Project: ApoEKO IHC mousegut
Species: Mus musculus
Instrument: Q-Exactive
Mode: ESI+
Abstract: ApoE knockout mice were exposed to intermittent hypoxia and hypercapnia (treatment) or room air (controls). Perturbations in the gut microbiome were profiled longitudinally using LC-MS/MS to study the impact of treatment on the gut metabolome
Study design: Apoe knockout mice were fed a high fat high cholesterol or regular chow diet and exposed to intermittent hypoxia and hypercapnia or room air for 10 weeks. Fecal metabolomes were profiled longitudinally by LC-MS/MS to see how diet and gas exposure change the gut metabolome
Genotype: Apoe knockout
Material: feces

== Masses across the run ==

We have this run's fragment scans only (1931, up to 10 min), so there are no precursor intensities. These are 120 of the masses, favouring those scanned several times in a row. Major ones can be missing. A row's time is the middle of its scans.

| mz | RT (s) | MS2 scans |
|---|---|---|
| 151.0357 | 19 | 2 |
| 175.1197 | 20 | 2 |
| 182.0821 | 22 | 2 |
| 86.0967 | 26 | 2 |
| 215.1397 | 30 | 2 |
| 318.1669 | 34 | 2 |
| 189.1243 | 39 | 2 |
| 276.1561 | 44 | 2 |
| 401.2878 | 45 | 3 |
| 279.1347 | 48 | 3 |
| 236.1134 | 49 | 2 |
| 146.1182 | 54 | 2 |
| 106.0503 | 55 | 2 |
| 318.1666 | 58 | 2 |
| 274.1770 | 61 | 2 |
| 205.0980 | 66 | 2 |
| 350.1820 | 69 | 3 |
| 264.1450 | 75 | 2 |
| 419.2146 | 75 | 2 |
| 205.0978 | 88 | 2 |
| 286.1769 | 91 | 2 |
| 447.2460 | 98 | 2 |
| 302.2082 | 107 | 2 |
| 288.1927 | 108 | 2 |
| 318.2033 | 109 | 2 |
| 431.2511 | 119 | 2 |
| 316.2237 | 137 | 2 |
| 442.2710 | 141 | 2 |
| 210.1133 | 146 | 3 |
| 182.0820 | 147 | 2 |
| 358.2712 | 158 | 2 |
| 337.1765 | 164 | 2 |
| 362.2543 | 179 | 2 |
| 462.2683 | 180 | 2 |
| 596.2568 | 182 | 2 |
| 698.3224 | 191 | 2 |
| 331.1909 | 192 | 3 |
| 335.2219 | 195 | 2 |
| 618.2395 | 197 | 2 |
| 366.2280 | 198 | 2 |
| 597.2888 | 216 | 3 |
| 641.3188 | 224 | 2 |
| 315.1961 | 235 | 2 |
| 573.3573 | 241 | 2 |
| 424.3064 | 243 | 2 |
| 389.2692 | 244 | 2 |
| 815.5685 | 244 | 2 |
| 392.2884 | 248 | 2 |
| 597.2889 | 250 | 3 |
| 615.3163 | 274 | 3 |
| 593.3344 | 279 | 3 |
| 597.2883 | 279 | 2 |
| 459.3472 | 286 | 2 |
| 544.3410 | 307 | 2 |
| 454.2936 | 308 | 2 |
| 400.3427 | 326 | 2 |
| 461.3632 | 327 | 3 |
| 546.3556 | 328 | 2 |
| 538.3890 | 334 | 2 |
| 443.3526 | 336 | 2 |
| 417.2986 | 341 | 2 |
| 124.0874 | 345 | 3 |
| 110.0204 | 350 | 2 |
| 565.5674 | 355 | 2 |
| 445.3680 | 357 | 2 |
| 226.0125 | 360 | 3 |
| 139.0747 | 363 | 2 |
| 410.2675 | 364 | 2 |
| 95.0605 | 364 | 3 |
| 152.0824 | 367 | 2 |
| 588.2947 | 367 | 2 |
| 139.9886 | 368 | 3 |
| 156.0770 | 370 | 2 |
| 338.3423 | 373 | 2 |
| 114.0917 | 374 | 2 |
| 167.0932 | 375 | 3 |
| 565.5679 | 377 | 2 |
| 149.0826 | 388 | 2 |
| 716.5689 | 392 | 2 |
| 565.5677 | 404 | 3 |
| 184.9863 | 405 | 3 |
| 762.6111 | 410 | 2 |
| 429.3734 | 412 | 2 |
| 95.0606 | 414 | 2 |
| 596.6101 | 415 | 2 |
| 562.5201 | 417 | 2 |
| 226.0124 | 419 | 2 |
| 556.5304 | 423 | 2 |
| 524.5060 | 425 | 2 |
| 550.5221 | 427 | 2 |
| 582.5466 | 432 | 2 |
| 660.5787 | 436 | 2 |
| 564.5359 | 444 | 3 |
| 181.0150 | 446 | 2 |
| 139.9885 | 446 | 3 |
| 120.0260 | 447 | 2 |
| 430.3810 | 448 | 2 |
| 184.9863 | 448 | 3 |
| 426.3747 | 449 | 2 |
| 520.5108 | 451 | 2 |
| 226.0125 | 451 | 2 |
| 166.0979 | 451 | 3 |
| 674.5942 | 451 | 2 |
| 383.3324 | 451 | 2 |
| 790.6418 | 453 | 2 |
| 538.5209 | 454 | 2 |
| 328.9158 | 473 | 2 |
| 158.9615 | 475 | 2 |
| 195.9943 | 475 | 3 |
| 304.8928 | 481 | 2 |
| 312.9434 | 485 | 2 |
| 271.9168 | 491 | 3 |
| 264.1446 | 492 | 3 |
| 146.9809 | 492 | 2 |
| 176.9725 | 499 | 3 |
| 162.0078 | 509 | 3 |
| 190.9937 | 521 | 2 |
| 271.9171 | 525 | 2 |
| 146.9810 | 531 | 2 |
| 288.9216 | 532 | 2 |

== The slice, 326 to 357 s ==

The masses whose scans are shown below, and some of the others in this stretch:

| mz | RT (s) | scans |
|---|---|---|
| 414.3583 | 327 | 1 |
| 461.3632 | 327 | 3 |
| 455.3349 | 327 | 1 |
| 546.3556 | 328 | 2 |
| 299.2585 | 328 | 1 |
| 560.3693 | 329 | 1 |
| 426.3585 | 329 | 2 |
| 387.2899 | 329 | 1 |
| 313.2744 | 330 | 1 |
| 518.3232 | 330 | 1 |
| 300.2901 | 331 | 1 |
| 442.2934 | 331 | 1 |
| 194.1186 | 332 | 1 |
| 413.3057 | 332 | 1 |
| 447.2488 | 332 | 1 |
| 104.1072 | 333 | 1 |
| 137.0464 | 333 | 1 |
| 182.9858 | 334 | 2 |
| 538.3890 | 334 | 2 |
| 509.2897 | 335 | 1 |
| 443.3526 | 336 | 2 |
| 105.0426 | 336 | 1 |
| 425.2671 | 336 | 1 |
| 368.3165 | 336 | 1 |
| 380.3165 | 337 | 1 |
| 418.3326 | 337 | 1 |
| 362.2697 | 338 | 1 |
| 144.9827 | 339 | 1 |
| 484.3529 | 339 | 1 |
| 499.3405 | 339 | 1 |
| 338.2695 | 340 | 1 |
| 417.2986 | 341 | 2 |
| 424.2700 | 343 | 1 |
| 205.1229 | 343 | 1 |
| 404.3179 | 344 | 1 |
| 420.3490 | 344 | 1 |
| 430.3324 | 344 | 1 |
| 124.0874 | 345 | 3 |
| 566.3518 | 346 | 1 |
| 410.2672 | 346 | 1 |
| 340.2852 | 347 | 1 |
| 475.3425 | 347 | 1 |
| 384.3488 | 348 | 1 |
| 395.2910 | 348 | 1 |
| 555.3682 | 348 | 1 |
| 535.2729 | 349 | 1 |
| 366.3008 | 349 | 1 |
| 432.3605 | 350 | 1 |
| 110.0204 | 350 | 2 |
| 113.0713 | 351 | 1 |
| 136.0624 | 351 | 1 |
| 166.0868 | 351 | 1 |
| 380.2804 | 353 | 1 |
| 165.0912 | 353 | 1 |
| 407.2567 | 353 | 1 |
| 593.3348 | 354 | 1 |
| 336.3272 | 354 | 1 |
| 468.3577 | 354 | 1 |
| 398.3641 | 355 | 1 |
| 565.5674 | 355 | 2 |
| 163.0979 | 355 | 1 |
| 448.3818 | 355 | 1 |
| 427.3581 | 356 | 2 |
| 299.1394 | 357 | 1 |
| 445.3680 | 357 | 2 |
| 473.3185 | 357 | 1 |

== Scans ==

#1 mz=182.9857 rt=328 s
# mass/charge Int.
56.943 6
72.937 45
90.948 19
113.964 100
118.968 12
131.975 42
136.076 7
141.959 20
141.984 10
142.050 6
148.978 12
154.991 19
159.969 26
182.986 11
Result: Reads as inorganic or metal-containing ion. (p = 0.80)

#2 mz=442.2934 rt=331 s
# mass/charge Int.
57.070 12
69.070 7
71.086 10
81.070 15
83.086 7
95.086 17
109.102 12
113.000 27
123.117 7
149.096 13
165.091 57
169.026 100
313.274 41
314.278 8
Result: [M+NH4]+ of C20H41O7P; a weak lead is CCCCCCCCCCCCCCCC(=O)OCC(O)COP(=O)(O)OC or something close to it. (p = 0.69).
Assigned peaks:
  m/z 57.070 C4H9+
  m/z 69.070 C5H9+
  m/z 71.086 C5H11+
  m/z 81.070 C6H9+
  m/z 83.086 C6H11+
  m/z 95.086 C7H11+
  m/z 109.102 C8H13+
  m/z 113.000 CH6O4P+
  m/z 123.117 C9H15+
  m/z 149.096 C10H13O+
  m/z 165.091 C10H13O2+
  m/z 169.026 C4H10O5P+
  m/z 313.274 C19H37O3+

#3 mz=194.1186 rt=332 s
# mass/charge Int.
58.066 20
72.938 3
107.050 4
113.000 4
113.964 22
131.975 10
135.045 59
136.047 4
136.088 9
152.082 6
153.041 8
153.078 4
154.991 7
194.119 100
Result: Tentative composition C11H16NO2+. (p = 0.89).
Assigned peaks:
  m/z 58.066 C3H8N+
  m/z 107.050 C7H7O+
  m/z 135.045 C8H7O2+
  m/z 194.119 C11H16NO2+ precursor

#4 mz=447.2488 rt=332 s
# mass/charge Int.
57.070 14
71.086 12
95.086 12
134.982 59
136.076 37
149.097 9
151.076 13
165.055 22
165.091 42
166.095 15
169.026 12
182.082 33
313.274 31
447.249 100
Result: Elutes with scan 2, and the two masses fit one molecule, C20H41O7P, as [M+NH4]+ there and [M+Na]+ here. That would make the ion C20H41NaO7P+.
Assigned peaks:
  m/z 57.070 C4H9+
  m/z 71.086 C5H11+
  m/z 95.086 C7H11+
  m/z 134.982 CH5NaO4P+
  m/z 149.097 C10H13O+
  m/z 151.076 C9H11O2+
  m/z 165.055 C9H9O3+
  m/z 165.091 C10H13O2+
  m/z 313.274 C19H37O3+
  m/z 447.249 C20H41NaO7P+ precursor

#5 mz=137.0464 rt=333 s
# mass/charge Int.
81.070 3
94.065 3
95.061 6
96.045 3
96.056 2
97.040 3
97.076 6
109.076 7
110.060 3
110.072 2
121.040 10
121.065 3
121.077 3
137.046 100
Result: Tentative composition C5H5N4O+.

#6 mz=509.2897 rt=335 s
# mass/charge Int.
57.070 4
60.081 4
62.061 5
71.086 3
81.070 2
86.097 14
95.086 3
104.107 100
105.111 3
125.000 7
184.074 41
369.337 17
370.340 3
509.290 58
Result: Small ions: 104.107 C5H14NO+, 86.097 C5H12N+, 62.061 C2H8NO+. Often a marker: 104.107 (choline); isomers are possible. No confident formula. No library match.

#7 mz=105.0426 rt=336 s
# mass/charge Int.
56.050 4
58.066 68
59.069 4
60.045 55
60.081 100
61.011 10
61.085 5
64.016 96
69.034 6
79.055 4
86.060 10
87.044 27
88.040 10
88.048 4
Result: Tentative composition C4H6N2Na+. Another ion of the same compound would help confirm this.

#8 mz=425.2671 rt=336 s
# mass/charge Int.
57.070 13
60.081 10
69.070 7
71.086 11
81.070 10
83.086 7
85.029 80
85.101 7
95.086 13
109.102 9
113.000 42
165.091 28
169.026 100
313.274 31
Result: Elutes with scan 2, and the two masses fit one molecule, C20H41O7P, as [M+NH4]+ there and [M+H]+ here. So this ion is probably C20H42O7P+.
Assigned peaks:
  m/z 57.070 C4H9+
  m/z 69.070 C5H9+
  m/z 71.086 C5H11+
  m/z 81.070 C6H9+
  m/z 83.086 C6H11+
  m/z 85.029 C4H5O2+
  m/z 85.101 C6H13+
  m/z 95.086 C7H11+
  m/z 109.102 C8H13+
  m/z 113.000 CH6O4P+
  m/z 165.091 C10H13O2+
  m/z 169.026 C4H10O5P+
  m/z 313.274 C19H37O3+
Structure candidates for C20H41O7P [M+H]+, most likely first:
  CCCCCCCCCCCCCCCC(=O)OCC(O)COP(=O)(O)OC (0.47)
  not listed (0.53)

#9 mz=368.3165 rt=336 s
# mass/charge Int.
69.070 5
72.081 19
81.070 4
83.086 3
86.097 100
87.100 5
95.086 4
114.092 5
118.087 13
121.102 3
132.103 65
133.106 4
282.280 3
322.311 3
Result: A weak lead: FA 16:1 amide of leucine, C22H41NO3, [M+H]+. (p = 0.66).
Assigned peaks:
  m/z 69.070 C5H9+
  m/z 72.081 C4H10N+
  m/z 81.070 C6H9+
  m/z 86.097 C5H12N+
  m/z 114.092 C6H12NO+
  m/z 118.087 C5H12NO2+
  m/z 132.103 C6H14NO2+

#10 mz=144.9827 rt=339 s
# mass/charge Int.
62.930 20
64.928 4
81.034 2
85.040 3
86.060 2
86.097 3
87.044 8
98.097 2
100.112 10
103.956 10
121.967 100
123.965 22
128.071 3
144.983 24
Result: Reads as inorganic or metal-containing ion. (p = 0.80)

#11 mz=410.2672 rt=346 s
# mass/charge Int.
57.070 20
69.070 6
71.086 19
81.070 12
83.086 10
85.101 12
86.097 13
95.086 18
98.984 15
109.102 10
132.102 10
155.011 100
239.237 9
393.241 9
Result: Ion C19H41NO6P+, likely [M+NH4]+ of C19H37O6P; structure open. (p = 0.88).
Assigned peaks:
  m/z 57.070 C4H9+
  m/z 69.070 C5H9+
  m/z 71.086 C5H11+
  m/z 81.070 C6H9+
  m/z 83.086 C6H11+
  m/z 85.101 C6H13+
  m/z 95.086 C7H11+
  m/z 98.984 H4O4P+
  m/z 109.102 C8H13+
  m/z 155.011 C3H8O5P+
  m/z 239.237 C16H31O+
  m/z 393.241 C19H38O6P+
Structure candidates for C19H37O6P [M+NH4]+, most likely first:
  CPA(16:0/0:0), CCCCCCCCCCCCCCCC(=O)OCC1COP(=O)(O)O1 (0.56)
  not listed (0.44)

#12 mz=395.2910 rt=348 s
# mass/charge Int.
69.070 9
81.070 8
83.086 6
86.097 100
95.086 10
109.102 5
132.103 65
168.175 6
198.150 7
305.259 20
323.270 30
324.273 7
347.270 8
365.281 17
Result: Tentative composition C22H39N2O4+. (p = 0.69).
Assigned peaks:
  m/z 69.070 C5H9+
  m/z 81.070 C6H9+
  m/z 83.086 C6H11+
  m/z 86.097 C5H12N+
  m/z 95.086 C7H11+
  m/z 109.102 C8H13+
  m/z 132.103 C6H14NO2+
  m/z 168.175 C11H22N+
  m/z 198.150 C11H20NO2+
  m/z 305.259 C19H33N2O+
  m/z 323.270 C19H35N2O2+
  m/z 347.270 C21H35N2O2+
  m/z 365.281 C21H37N2O3+

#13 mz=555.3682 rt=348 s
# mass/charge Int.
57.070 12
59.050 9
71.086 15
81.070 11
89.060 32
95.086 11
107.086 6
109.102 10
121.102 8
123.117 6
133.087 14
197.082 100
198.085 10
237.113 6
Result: Tentative composition C34H51O6+. Another ion of the same compound would help confirm this. (p = 0.71).
Assigned peaks:
  m/z 57.070 C4H9+
  m/z 59.050 C3H7O+
  m/z 71.086 C5H11+
  m/z 81.070 C6H9+
  m/z 95.086 C7H11+
  m/z 107.086 C8H11+
  m/z 109.102 C8H13+
  m/z 121.102 C9H13+
  m/z 123.117 C9H15+
  m/z 197.082 C10H13O4+
  m/z 237.113 C13H17O4+

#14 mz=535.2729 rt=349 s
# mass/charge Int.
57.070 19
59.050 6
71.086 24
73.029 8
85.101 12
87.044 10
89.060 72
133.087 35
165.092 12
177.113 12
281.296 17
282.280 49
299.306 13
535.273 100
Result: Small ions: 133.087 C6H13O3+, 89.060 C4H9O2+, 87.044 C4H7O2+, 85.101 C6H13+, 73.029 C3H5O2+, 71.086 C5H11+, 59.050 C3H7O+, 57.070 C4H9+. Often a marker: 133.087 (polyethylene glycol unit), 89.060 (polyethylene glycol unit); isomers are possible. No confident formula. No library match.

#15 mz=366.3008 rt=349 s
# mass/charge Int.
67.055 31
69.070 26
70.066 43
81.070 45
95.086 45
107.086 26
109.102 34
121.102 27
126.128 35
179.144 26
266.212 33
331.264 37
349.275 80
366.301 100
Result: The ion is C22H40NO3+. (p = 0.99).
Assigned peaks:
  m/z 67.055 C5H7+
  m/z 69.070 C5H9+
  m/z 70.066 C4H8N+
  m/z 81.070 C6H9+
  m/z 95.086 C7H11+
  m/z 107.086 C8H11+
  m/z 109.102 C8H13+
  m/z 121.102 C9H13+
  m/z 126.128 C8H16N+
  m/z 179.144 C12H19O+
  m/z 266.212 C16H28NO2+
  m/z 331.264 C22H35O2+
  m/z 349.275 C22H37O3+
  m/z 366.301 C22H40NO3+ precursor

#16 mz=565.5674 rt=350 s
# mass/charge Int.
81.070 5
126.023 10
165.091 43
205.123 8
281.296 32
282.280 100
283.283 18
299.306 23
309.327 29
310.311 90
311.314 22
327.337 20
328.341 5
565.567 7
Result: Likely N-[2-(hexadecanoylamino)ethyl]octadecanamide, CCCCCCCCCCCCCCCCCC(=O)NCCNC(=O)CCCCCCCCCCCCCCC or a close isomer (C36H72N2O2, [M+H]+). (p = 0.71).
Assigned peaks:
  m/z 81.070 C6H9+
  m/z 165.091 C10H13O2+
  m/z 281.296 C18H37N2+
  m/z 282.280 C18H36NO+
  m/z 299.306 C18H39N2O+
  m/z 309.327 C20H41N2+
  m/z 310.311 C20H40NO+
  m/z 327.337 C20H43N2O+
  m/z 565.567 C36H73N2O2+ precursor

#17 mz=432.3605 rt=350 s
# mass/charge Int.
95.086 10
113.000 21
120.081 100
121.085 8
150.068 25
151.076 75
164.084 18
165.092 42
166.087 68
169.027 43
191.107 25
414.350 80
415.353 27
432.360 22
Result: Mass differences fit H2O to 414.350. Small ions: 120.081 C8H10N+, 95.086 C7H11+. Often a marker: 120.081 (phenylalanine immonium); isomers are possible. Formula candidates: C26H46N3O2+ 0.46. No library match.

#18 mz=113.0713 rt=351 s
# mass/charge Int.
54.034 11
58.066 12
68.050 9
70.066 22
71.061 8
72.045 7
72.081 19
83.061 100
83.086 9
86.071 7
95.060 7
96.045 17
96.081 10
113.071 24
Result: The ion is C5H9N2O+. (p = 1.00).
Assigned peaks:
  m/z 54.034 C3H4N+
  m/z 58.066 C3H8N+
  m/z 68.050 C4H6N+
  m/z 70.066 C4H8N+
  m/z 71.061 C3H7N2+
  m/z 72.045 C3H6NO+
  m/z 83.061 C4H7N2+
  m/z 95.060 C5H7N2+
  m/z 96.045 C5H6NO+
  m/z 113.071 C5H9N2O+ precursor

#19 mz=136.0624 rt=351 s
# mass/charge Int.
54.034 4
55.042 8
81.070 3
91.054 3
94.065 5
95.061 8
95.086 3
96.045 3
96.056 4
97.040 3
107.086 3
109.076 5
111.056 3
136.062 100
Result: Tentative composition C5H6N5+.

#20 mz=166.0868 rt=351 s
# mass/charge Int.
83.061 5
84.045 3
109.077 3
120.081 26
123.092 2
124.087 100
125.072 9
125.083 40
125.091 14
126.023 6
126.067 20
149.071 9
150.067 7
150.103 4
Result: Tentative composition C9H12NO2+.

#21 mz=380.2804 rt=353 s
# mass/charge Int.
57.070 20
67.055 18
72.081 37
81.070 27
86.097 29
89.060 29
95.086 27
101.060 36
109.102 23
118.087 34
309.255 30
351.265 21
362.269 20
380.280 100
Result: The ion is C22H38NO4+. (p = 0.96).
Assigned peaks:
  m/z 57.070 C4H9+
  m/z 67.055 C5H7+
  m/z 72.081 C4H10N+
  m/z 81.070 C6H9+
  m/z 86.097 C5H12N+
  m/z 95.086 C7H11+
  m/z 101.060 C5H9O2+
  m/z 109.102 C8H13+
  m/z 118.087 C5H12NO2+
  m/z 362.269 C22H36NO3+
  m/z 380.280 C22H38NO4+ precursor

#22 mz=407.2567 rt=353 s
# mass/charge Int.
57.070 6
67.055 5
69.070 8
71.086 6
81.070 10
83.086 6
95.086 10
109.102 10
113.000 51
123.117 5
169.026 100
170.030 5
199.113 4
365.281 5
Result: Ion C20H40O6P+, likely [M+H]+ of C20H39O6P; structure open. (p = 0.78).
Assigned peaks:
  m/z 57.070 C4H9+
  m/z 67.055 C5H7+
  m/z 69.070 C5H9+
  m/z 71.086 C5H11+
  m/z 81.070 C6H9+
  m/z 83.086 C6H11+
  m/z 95.086 C7H11+
  m/z 109.102 C8H13+
  m/z 113.000 CH6O4P+
  m/z 123.117 C9H15+
  m/z 169.026 C4H10O5P+
  m/z 199.113 C14H15O+
Structure candidates, most likely first:
  CCCCCCCCCCCCCCCC(=O)OCC1COP(=O)(OC)O1 as [M+H]+ (in silico) (0.16)
  CCCCCCCCCCCCCCCC(=O)OCC(O)COP(=O)(O)OC as [M+H-H2O]+ (0.09)
  not listed (0.75)

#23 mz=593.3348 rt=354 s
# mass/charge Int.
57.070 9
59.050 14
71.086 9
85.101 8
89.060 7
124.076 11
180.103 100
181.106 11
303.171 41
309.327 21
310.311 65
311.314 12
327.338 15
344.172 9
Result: Ion C33H45N4O6+, likely [M+H]+ of C33H44N4O6; structure open. (p = 0.89). Likely class: Tetrapyrroles and derivatives.
Assigned peaks:
  m/z 57.070 C4H9+
  m/z 59.050 C3H7O+
  m/z 71.086 C5H11+
  m/z 85.101 C6H13+
  m/z 124.076 C7H10NO+
  m/z 180.103 C10H14NO2+
  m/z 303.171 C17H23N2O3+
Structure candidates for C33H44N4O6 [M+H]+, most likely first:
  Urobilinogen, CCC1=C(C)C(Cc2[nH]c(Cc3[nH]c(CC4NC(=O)C(C)=C4CC)c(C)c3CCC(=O)O)c(CCC(=O)O)c2C)NC1=O (0.47)
  CCC1=C(C)C(Cc2[nH]c(Cc3[nH]c(C=C4NC(=O)C(C)C4CC)c(C)c3CCC(=O)O)c(CCC(=O)O)c2C)NC1=O (0.04)
  CCC1=C(C)C(Cc2[nH]c(Cc3[nH]c(CC4NC(=O)C(CC)=C4C)c(C)c3CCC(=O)O)c(CCC(=O)O)c2C)NC1=O (0.04)
  C=CC1=C(O)NC(Cc2[nH]c(Cc3[nH]c(C=C4NC(=O)C(C)C4CC)c(C)c3CCC(=O)O)c(CCC(=O)O)c2C)C1C (0.03)
  not listed (0.42)

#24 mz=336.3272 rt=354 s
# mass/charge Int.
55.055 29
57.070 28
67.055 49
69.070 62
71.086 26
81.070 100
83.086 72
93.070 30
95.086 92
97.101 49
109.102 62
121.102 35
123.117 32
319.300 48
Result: A weak lead: FA 22:2 amide, C22H41NO, [M+H]+. (p = 0.60).
Assigned peaks:
  m/z 55.055 C4H7+
  m/z 57.070 C4H9+
  m/z 67.055 C5H7+
  m/z 69.070 C5H9+
  m/z 71.086 C5H11+
  m/z 81.070 C6H9+
  m/z 83.086 C6H11+
  m/z 93.070 C7H9+
  m/z 95.086 C7H11+
  m/z 97.101 C7H13+
  m/z 109.102 C8H13+
  m/z 121.102 C9H13+
  m/z 123.117 C9H15+
  m/z 319.300 C22H39O+

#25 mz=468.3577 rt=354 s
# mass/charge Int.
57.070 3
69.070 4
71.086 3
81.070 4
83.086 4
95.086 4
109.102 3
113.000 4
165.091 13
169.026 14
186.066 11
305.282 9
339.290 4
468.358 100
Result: Small ions: 109.102 C8H13+, 95.086 C7H11+, 83.086 C6H11+, 81.070 C6H9+, 71.086 C5H11+, 69.070 C5H9+, 57.070 C4H9+. No confident formula. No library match.

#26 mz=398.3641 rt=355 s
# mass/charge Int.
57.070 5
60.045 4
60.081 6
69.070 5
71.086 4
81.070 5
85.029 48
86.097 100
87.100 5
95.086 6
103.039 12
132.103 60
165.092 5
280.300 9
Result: [M+H]+ of C24H47NO3; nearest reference CCCCCCCCCCCCCCCCCC(=O)NC(CC(C)C)C(=O)O, or a close isomer. Chain isomers are possible.
Assigned peaks:
  m/z 81.070 C6H9+
  m/z 86.097 C5H12N+
  m/z 95.086 C7H11+
  m/z 132.103 C6H14NO2+

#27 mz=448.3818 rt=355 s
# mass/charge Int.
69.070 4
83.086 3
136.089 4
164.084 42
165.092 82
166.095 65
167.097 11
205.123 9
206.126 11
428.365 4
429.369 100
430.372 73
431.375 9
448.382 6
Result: Mass differences fit H2O to 430.372. Small ions: 165.092 C10H13O2+. No confident formula. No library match.

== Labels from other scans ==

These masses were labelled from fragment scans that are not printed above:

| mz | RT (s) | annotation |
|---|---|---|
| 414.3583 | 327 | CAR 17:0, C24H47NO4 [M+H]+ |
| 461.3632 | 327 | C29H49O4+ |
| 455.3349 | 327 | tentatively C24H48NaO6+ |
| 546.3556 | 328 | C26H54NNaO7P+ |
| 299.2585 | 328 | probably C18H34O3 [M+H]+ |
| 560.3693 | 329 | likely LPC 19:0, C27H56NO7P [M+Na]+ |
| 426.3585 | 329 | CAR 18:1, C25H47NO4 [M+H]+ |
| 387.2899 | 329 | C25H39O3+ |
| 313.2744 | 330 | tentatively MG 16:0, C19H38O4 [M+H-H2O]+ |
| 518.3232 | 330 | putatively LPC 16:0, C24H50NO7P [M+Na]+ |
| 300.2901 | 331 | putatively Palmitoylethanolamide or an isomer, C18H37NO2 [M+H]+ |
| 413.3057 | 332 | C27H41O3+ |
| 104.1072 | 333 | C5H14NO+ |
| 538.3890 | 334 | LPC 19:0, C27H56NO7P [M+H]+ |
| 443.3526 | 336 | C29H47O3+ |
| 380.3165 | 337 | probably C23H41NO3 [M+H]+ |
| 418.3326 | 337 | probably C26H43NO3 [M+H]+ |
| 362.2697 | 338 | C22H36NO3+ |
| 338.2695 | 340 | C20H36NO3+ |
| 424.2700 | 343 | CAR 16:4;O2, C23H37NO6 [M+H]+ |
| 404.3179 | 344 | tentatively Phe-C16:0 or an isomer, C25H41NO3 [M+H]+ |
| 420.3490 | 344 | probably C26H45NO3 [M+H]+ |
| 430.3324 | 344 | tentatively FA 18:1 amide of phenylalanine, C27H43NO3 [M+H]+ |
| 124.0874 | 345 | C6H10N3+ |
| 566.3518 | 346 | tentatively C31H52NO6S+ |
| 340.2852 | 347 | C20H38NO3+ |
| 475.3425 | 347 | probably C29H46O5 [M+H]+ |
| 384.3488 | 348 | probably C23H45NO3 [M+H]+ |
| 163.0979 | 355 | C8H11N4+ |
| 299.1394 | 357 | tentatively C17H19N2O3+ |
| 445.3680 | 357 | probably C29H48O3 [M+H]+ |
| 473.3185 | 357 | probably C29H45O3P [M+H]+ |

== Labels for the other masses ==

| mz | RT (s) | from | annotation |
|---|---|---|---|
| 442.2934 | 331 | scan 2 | tentatively CCCCCCCCCCCCCCCC(=O)OCC(O)COP(=O)(O)OC or an isomer, C20H41O7P [M+NH4]+ |
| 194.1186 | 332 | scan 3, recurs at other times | tentatively C11H16NO2+ (perhaps background, or a peak's tail) |
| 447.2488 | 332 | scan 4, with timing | probably [M+Na]+ of the molecule that gives 442.2934 (tentatively CCCCCCCCCCCCCCCC(=O)OCC(O)COP(=O)(O)OC or an isomer) |
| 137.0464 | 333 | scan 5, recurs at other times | tentatively C5H5N4O+ (perhaps background, or a peak's tail) |
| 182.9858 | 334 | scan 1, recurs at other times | probably an inorganic or metal-containing ion (perhaps background, or a peak's tail) |
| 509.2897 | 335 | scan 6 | no label |
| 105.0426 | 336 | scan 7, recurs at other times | tentatively C4H6N2Na+ (perhaps background, or a peak's tail) |
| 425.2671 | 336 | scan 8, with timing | probably [M+H]+ of the molecule that gives 442.2934 (tentatively CCCCCCCCCCCCCCCC(=O)OCC(O)COP(=O)(O)OC or an isomer) |
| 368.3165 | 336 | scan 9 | tentatively FA 16:1 amide of leucine, C22H41NO3 [M+H]+ |
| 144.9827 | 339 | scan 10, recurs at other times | probably an inorganic or metal-containing ion (perhaps background, or a peak's tail) |
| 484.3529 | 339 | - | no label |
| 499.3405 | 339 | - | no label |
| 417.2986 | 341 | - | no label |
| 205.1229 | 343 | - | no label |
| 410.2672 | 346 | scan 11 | probably C19H37O6P [M+NH4]+ |
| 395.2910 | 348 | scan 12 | tentatively C22H39N2O4+ |
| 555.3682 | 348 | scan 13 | tentatively C34H51O6+ |
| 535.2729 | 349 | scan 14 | no label |
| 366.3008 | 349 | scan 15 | C22H40NO3+ |
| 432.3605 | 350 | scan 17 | no label |
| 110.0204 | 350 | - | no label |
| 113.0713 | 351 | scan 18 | C5H9N2O+ |
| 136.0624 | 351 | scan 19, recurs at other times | tentatively C5H6N5+ (perhaps background, or a peak's tail) |
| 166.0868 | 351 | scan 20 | tentatively C9H12NO2+ |
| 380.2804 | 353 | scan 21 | C22H38NO4+ |
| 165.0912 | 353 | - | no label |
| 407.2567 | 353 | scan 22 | probably C20H39O6P [M+H]+ |
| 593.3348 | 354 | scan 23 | probably C33H44N4O6 [M+H]+ |
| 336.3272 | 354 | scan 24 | tentatively FA 22:2 amide, C22H41NO [M+H]+, usually a lab contaminant |
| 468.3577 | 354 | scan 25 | no label |
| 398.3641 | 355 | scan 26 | tentatively CCCCCCCCCCCCCCCCCC(=O)NC(CC(C)C)C(=O)O or an isomer, C24H47NO3 [M+H]+ |
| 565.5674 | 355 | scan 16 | likely N-[2-(hexadecanoylamino)ethyl]octadecanamide or an isomer, C36H72N2O2 [M+H]+, usually a lab contaminant |
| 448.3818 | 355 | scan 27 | no label |
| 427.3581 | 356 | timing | probably [M+H-H2O]+ of the molecule that gives 445.3680 (C29H48O3) |

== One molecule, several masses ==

- At 331 s, 3 masses probably come from one molecule, tentatively CCCCCCCCCCCCCCCC(=O)OCC(O)COP(=O)(O)OC or an isomer (C20H41O7P): 442.2934 [M+NH4]+, 425.2671 [M+H]+ and 447.2488 [M+Na]+.
- At 357 s, 2 masses probably come from one molecule, C29H48O3: 445.3680 [M+H]+ and 427.3581 [M+H-H2O]+.